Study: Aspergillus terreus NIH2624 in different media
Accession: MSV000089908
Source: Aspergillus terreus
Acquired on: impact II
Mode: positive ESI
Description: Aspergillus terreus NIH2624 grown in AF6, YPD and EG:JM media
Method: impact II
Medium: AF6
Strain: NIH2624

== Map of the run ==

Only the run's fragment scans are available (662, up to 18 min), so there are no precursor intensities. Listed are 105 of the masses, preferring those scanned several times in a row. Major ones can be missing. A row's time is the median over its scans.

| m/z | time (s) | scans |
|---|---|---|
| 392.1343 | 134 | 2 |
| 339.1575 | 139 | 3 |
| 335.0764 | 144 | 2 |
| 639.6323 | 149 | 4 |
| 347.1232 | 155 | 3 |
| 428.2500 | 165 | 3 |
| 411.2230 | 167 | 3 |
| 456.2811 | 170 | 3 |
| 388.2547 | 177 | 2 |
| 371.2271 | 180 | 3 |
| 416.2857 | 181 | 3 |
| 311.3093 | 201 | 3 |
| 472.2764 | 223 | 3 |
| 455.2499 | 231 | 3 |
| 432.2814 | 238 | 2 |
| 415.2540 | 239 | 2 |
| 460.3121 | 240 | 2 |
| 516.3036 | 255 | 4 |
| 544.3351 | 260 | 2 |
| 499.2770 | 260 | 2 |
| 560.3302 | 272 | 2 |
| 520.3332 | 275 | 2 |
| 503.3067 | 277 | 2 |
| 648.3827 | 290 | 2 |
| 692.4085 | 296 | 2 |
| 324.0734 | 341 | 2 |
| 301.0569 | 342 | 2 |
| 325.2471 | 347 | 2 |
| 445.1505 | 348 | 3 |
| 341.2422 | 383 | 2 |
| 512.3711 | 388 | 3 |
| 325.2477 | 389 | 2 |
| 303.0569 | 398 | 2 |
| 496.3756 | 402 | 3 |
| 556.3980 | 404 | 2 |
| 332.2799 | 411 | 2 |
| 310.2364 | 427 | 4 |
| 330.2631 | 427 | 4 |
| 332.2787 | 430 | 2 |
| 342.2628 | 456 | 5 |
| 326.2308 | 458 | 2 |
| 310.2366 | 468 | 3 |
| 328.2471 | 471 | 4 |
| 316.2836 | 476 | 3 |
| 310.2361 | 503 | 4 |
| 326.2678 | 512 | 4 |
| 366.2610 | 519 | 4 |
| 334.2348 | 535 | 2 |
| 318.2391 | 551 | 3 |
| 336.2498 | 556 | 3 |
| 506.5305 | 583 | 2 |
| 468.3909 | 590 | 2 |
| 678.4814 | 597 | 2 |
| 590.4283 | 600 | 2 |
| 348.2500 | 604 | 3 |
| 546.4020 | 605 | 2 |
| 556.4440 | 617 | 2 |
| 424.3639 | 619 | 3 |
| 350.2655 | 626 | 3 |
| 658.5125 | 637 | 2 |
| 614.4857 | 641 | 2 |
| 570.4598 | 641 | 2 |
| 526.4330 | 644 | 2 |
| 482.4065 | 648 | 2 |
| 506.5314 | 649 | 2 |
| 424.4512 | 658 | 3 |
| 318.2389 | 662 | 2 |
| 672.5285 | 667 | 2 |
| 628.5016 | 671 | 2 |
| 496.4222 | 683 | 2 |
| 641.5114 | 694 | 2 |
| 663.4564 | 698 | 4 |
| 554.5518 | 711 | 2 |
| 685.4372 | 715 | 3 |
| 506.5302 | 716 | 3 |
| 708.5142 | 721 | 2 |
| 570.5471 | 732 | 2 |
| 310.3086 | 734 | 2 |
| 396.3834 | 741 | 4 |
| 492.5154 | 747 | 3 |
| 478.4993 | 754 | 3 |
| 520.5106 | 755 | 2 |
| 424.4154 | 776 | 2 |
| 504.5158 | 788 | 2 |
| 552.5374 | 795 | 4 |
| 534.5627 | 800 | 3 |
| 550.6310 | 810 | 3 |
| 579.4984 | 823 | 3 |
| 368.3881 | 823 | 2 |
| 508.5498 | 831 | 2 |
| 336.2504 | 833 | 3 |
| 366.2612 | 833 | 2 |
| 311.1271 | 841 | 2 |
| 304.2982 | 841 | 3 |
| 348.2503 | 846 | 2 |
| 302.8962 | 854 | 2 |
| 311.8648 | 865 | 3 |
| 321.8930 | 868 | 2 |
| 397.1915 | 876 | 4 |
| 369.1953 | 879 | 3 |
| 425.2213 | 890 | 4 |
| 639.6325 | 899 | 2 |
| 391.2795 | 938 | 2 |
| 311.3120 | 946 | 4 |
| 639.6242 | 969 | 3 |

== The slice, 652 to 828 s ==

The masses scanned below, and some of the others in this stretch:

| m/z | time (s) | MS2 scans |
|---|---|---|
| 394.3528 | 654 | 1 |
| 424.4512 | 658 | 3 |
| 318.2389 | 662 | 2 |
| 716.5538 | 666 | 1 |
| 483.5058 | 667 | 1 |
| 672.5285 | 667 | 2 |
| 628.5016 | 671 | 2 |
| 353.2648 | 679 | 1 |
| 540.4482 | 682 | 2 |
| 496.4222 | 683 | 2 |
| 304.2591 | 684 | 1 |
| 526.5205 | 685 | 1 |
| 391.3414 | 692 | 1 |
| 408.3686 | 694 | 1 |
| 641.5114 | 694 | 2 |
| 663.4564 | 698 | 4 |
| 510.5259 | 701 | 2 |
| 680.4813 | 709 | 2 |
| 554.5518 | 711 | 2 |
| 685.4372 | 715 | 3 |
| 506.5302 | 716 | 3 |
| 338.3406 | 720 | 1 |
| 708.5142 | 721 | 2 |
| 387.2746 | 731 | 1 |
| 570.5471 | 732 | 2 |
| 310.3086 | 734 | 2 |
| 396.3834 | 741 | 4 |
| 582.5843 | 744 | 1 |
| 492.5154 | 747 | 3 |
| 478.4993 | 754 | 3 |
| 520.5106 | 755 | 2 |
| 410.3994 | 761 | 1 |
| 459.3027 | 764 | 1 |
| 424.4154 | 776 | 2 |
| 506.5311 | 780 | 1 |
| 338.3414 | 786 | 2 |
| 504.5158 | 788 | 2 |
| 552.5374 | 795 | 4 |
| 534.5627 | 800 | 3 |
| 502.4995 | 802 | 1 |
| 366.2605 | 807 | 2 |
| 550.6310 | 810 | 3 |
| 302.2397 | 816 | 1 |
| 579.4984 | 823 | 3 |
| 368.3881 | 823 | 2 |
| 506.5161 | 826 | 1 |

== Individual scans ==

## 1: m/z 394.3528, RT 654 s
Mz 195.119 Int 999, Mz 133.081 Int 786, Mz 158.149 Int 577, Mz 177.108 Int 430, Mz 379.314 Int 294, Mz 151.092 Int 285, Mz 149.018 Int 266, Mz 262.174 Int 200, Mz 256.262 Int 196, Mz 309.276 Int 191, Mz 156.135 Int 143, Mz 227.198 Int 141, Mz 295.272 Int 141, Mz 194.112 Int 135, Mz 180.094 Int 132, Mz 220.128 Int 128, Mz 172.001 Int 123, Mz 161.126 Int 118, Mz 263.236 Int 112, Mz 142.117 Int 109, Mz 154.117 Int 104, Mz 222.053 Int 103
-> Ion formula probably C21H48NO5+. Much of the strong signal is not assigned to this ion.

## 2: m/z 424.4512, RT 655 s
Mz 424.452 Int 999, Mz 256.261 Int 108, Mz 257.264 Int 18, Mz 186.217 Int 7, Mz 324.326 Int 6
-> The ion is C28H58NO+.

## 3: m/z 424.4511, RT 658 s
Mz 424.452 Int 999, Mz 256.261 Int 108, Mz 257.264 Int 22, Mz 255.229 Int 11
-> The ion is C28H58NO+. A better scan would help confirm this.

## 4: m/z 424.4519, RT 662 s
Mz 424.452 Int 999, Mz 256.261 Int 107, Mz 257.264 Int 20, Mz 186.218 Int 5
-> The ion is C28H58NO+.

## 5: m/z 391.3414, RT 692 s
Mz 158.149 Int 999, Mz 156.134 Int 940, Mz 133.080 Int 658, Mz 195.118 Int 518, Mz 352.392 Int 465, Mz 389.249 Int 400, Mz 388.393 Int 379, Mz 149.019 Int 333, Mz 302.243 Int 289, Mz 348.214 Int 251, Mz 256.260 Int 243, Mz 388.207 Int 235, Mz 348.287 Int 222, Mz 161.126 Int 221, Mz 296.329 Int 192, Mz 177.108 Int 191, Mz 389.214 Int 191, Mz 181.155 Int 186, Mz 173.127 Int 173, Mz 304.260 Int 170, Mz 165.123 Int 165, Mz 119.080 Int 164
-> Ion formula probably C22H47O5+. This spectrum alone may not be enough to confirm it. Much of the strong signal is not assigned to this ion.

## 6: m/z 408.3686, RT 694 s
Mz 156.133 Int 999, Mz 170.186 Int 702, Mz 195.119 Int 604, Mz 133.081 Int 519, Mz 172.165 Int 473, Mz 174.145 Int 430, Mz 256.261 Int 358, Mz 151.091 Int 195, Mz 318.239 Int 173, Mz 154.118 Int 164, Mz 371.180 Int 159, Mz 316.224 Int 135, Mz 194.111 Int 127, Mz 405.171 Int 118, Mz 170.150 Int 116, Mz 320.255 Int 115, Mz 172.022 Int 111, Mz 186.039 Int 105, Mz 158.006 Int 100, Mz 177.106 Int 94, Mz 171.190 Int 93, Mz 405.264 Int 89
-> Ion formula probably C22H50NO5+. This spectrum alone may not be enough to confirm it. Much of the strong signal is not assigned to this ion.

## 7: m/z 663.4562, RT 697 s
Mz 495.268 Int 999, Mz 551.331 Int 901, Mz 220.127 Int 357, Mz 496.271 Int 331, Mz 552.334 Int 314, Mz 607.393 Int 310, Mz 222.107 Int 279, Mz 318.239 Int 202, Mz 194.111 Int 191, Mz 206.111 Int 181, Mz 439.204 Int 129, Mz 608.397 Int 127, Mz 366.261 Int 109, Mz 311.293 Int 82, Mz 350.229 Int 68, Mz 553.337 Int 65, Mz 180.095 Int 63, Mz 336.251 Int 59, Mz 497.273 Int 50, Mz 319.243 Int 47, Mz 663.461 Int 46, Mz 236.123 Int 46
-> [M+H]+ of C42H63O4P, probably Tris(2,4-di-tert-butylphenyl)phosphate, CC(C)(C)c1ccc(OP(=O)(Oc2ccc(C(C)(C)C)cc2C(C)(C)C)Oc2ccc(C(C)(C)C)cc2C(C)(C)C)c(C(C)(C)C)c1.

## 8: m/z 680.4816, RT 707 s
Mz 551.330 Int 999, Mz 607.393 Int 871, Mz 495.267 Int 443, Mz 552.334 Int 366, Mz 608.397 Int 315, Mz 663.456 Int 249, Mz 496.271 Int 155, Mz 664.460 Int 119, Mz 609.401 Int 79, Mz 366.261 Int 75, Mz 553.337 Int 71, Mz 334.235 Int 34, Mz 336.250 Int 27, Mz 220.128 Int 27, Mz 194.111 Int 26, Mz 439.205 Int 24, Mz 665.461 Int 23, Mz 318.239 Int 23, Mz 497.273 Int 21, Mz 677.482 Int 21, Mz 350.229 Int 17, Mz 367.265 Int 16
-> Ion formula probably C42H67NO4P+.

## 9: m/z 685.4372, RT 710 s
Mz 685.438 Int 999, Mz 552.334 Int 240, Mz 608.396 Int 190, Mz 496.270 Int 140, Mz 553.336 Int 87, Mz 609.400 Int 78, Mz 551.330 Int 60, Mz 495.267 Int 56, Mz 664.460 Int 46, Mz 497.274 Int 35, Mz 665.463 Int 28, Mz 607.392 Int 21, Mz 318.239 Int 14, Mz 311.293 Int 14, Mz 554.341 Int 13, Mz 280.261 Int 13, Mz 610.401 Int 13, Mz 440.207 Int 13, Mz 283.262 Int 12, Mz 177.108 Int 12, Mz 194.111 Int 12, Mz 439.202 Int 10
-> C42H63NaO4P+; most likely C42H63O4P as [M+Na]+. No structure assigned. (p = 0.75)

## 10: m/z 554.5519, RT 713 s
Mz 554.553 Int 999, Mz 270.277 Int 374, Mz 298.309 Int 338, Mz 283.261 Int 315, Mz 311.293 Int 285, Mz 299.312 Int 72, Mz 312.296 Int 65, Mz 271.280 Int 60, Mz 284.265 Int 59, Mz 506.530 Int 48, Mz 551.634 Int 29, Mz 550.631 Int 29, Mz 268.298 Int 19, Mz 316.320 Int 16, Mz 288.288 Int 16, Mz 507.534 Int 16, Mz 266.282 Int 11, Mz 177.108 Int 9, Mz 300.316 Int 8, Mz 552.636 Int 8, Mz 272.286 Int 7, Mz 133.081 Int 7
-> The ion is C35H72NO3+.

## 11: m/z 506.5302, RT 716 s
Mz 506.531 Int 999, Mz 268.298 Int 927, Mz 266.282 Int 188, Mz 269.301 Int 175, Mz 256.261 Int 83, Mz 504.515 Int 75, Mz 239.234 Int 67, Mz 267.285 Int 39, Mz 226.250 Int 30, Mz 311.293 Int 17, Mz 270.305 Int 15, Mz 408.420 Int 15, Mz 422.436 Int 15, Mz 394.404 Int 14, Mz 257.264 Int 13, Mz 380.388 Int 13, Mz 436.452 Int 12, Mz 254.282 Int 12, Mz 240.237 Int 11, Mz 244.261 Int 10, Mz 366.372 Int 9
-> Ion formula probably C34H68NO+.

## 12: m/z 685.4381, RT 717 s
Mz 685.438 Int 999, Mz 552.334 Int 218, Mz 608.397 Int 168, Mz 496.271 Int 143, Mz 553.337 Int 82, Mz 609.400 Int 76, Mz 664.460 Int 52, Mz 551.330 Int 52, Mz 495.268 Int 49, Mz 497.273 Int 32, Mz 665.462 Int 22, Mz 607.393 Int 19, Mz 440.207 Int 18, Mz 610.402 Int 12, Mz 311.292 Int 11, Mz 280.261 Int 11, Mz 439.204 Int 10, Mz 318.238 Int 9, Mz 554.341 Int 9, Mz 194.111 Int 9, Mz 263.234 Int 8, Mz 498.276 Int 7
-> C42H63NaO4P+; most likely C42H63O4P as [M+Na]+. No structure assigned. (p = 0.76)

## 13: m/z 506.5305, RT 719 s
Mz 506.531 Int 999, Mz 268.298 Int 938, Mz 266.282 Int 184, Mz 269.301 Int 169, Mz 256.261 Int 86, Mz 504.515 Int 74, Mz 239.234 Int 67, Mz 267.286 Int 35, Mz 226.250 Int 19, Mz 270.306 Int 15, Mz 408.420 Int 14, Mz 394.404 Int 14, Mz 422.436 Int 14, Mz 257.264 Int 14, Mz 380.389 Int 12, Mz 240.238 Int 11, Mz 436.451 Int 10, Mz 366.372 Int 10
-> Ion formula probably C34H68NO+.

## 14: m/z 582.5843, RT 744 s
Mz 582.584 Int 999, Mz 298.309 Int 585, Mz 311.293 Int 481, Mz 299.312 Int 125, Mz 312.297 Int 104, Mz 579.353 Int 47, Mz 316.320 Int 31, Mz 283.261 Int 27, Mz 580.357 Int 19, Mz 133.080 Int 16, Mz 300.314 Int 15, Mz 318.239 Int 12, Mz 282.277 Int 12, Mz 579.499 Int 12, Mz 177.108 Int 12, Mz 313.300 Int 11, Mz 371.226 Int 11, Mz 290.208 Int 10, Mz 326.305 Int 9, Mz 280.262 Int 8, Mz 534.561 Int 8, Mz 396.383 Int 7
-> The ion is C37H76NO3+.

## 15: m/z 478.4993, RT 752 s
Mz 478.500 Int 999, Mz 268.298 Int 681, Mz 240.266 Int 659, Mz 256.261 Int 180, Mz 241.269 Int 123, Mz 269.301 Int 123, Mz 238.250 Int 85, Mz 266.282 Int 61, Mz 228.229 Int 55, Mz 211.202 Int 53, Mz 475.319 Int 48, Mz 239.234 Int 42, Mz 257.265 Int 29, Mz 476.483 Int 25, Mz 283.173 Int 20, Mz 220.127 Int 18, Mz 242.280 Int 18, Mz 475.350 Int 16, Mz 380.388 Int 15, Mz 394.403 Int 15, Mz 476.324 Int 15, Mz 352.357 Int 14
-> Ion formula probably C32H64NO+.

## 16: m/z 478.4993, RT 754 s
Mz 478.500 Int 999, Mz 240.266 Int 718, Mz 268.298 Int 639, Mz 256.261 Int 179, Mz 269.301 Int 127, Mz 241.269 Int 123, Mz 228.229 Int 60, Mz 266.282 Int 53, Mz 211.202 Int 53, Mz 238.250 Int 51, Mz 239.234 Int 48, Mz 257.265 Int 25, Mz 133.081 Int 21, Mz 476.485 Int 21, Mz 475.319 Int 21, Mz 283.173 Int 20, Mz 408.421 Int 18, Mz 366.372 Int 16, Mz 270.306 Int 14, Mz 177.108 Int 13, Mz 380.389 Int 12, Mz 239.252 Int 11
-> Ion formula probably C32H64NO+.

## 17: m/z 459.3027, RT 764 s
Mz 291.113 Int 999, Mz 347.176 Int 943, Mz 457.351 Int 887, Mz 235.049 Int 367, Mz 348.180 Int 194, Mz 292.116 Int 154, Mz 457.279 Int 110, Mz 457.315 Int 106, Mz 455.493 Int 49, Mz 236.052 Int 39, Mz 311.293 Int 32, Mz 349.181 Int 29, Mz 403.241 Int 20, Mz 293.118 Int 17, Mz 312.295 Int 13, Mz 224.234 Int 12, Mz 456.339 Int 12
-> C28H44O3P+; most likely C28H43O3P as [M+H]+. No structure assigned.

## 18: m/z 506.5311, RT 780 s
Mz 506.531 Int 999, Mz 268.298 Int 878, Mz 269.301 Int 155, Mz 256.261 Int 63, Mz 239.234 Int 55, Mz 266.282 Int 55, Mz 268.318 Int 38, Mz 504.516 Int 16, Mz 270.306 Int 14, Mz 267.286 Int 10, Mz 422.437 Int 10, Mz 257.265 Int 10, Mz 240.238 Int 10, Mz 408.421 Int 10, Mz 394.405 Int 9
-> Ion formula probably C34H68NO+.

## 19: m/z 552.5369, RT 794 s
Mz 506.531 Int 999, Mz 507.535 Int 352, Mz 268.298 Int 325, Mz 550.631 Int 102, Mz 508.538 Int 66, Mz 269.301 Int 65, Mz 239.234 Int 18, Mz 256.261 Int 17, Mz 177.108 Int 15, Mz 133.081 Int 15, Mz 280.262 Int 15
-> Ion formula probably C35H70NO3+.

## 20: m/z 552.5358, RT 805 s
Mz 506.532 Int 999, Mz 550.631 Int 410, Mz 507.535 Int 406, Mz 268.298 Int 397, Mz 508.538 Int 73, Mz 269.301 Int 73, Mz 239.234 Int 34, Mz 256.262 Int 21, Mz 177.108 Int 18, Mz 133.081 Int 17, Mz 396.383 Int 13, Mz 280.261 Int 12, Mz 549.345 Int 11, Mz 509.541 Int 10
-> Ion formula probably C35H70NO3+.

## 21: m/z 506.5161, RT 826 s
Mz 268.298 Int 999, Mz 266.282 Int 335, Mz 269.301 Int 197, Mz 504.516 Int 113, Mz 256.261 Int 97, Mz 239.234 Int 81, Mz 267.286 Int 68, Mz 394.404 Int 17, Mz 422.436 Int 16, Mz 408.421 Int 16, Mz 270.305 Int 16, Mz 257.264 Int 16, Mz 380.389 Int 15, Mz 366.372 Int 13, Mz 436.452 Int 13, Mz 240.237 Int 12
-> Reads as inorganic or metal-containing ion. A better scan would help confirm this. (p = 0.58)

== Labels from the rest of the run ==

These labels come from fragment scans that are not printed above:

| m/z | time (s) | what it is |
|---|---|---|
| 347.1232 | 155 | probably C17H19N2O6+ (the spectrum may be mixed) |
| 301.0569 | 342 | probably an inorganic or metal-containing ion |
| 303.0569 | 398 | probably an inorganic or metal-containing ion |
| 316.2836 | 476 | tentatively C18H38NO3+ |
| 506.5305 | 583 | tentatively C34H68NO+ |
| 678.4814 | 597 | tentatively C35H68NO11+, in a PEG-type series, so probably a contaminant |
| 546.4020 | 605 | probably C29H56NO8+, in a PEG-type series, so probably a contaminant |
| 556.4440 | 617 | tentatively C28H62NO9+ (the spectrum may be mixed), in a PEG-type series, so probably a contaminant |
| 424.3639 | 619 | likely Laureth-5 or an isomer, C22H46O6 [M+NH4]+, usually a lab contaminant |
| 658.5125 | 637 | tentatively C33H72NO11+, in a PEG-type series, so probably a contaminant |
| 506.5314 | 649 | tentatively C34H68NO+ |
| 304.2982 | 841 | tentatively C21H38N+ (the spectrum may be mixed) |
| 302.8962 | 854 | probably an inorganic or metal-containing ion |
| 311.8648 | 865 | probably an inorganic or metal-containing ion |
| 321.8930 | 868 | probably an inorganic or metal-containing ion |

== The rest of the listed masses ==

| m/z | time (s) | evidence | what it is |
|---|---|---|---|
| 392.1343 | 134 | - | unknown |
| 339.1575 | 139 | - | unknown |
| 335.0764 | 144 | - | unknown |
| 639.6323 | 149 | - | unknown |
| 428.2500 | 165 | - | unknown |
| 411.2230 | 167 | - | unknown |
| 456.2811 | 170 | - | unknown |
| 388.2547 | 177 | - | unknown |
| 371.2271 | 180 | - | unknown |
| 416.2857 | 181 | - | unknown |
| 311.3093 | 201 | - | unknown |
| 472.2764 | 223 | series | probably a PEG-type polymer or detergent, in a series with steps of C2H4O |
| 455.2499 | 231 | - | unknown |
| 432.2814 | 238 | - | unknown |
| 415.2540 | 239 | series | probably a PEG-type polymer or detergent, in a series with steps of C2H4O |
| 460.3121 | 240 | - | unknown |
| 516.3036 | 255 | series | probably a PEG-type polymer or detergent, in a series with steps of C2H4O |
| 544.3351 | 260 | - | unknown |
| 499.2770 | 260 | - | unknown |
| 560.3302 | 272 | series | probably a PEG-type polymer or detergent, in a series with steps of C2H4O |
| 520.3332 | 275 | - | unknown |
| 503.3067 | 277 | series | probably a PEG-type polymer or detergent, in a series with steps of C2H4O |
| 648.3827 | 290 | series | probably a PEG-type polymer or detergent, in a series with steps of C2H4O |
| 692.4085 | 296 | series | probably a PEG-type polymer or detergent, in a series with steps of C2H4O |
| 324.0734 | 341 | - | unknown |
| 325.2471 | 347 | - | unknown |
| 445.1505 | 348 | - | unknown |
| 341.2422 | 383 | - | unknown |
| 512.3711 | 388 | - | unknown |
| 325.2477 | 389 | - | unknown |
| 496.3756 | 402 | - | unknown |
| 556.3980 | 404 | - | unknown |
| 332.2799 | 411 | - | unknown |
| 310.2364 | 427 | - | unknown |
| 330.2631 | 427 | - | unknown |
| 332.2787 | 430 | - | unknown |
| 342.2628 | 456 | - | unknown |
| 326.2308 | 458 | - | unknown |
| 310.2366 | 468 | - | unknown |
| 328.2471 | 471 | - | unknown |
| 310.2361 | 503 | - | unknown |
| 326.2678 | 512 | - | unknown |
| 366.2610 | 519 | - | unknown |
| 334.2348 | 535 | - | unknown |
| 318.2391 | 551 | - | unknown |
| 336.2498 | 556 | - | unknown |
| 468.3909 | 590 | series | probably a PEG-type polymer or detergent, in a series with steps of C2H4O |
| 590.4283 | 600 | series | probably a PEG-type polymer or detergent, in a series with steps of C2H4O |
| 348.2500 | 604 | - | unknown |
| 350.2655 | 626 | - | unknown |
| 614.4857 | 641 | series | probably a PEG-type polymer or detergent, in a series with steps of C2H4O |
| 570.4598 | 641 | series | probably a PEG-type polymer or detergent, in a series with steps of C2H4O |
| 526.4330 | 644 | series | probably a PEG-type polymer or detergent, in a series with steps of C2H4O |
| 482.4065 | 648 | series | probably a PEG-type polymer or detergent, in a series with steps of C2H4O |
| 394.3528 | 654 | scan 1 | tentatively C21H48NO5+ (the spectrum may be mixed), in a PEG-type series, so probably a contaminant |
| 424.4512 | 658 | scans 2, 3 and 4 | probably C28H58NO+ |
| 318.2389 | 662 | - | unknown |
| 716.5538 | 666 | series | probably a PEG-type polymer or detergent, in a series with steps of C2H4O |
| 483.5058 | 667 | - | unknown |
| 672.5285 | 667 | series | probably a PEG-type polymer or detergent, in a series with steps of C2H4O |
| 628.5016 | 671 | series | probably a PEG-type polymer or detergent, in a series with steps of C2H4O |
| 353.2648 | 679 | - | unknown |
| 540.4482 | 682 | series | probably a PEG-type polymer or detergent, in a series with steps of C2H4O |
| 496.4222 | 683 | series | probably a PEG-type polymer or detergent, in a series with steps of C2H4O |
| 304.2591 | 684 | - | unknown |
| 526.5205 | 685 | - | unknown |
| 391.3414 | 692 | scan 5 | tentatively C22H47O5+ (the spectrum may be mixed) |
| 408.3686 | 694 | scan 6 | tentatively C22H50NO5+ (the spectrum may be mixed) |
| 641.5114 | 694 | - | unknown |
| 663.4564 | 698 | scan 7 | likely Tris(2,4-di-tert-butylphenyl)phosphate, C42H63O4P [M+H]+, usually a lab contaminant |
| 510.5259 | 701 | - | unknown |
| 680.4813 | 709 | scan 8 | tentatively C42H67NO4P+ |
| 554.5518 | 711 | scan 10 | probably C35H72NO3+ |
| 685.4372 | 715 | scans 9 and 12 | probably C42H63O4P [M+Na]+ |
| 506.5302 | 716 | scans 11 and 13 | tentatively C34H68NO+ |
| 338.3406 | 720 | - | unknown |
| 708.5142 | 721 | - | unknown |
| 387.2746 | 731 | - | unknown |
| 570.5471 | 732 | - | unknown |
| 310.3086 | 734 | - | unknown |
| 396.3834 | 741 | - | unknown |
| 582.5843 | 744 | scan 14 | probably C37H76NO3+ |
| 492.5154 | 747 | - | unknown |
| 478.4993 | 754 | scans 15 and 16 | tentatively C32H64NO+ |
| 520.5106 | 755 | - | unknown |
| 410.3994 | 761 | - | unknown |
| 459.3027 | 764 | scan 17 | probably C28H43O3P [M+H]+ |
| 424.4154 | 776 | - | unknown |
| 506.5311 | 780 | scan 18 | tentatively C34H68NO+ |
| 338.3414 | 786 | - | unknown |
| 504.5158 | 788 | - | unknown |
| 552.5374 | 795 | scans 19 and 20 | tentatively C35H70NO3+ |
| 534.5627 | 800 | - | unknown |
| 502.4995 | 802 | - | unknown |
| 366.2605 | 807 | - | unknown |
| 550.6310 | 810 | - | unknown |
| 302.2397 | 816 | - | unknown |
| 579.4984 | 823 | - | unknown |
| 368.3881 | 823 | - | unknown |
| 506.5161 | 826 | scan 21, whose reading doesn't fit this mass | unknown |
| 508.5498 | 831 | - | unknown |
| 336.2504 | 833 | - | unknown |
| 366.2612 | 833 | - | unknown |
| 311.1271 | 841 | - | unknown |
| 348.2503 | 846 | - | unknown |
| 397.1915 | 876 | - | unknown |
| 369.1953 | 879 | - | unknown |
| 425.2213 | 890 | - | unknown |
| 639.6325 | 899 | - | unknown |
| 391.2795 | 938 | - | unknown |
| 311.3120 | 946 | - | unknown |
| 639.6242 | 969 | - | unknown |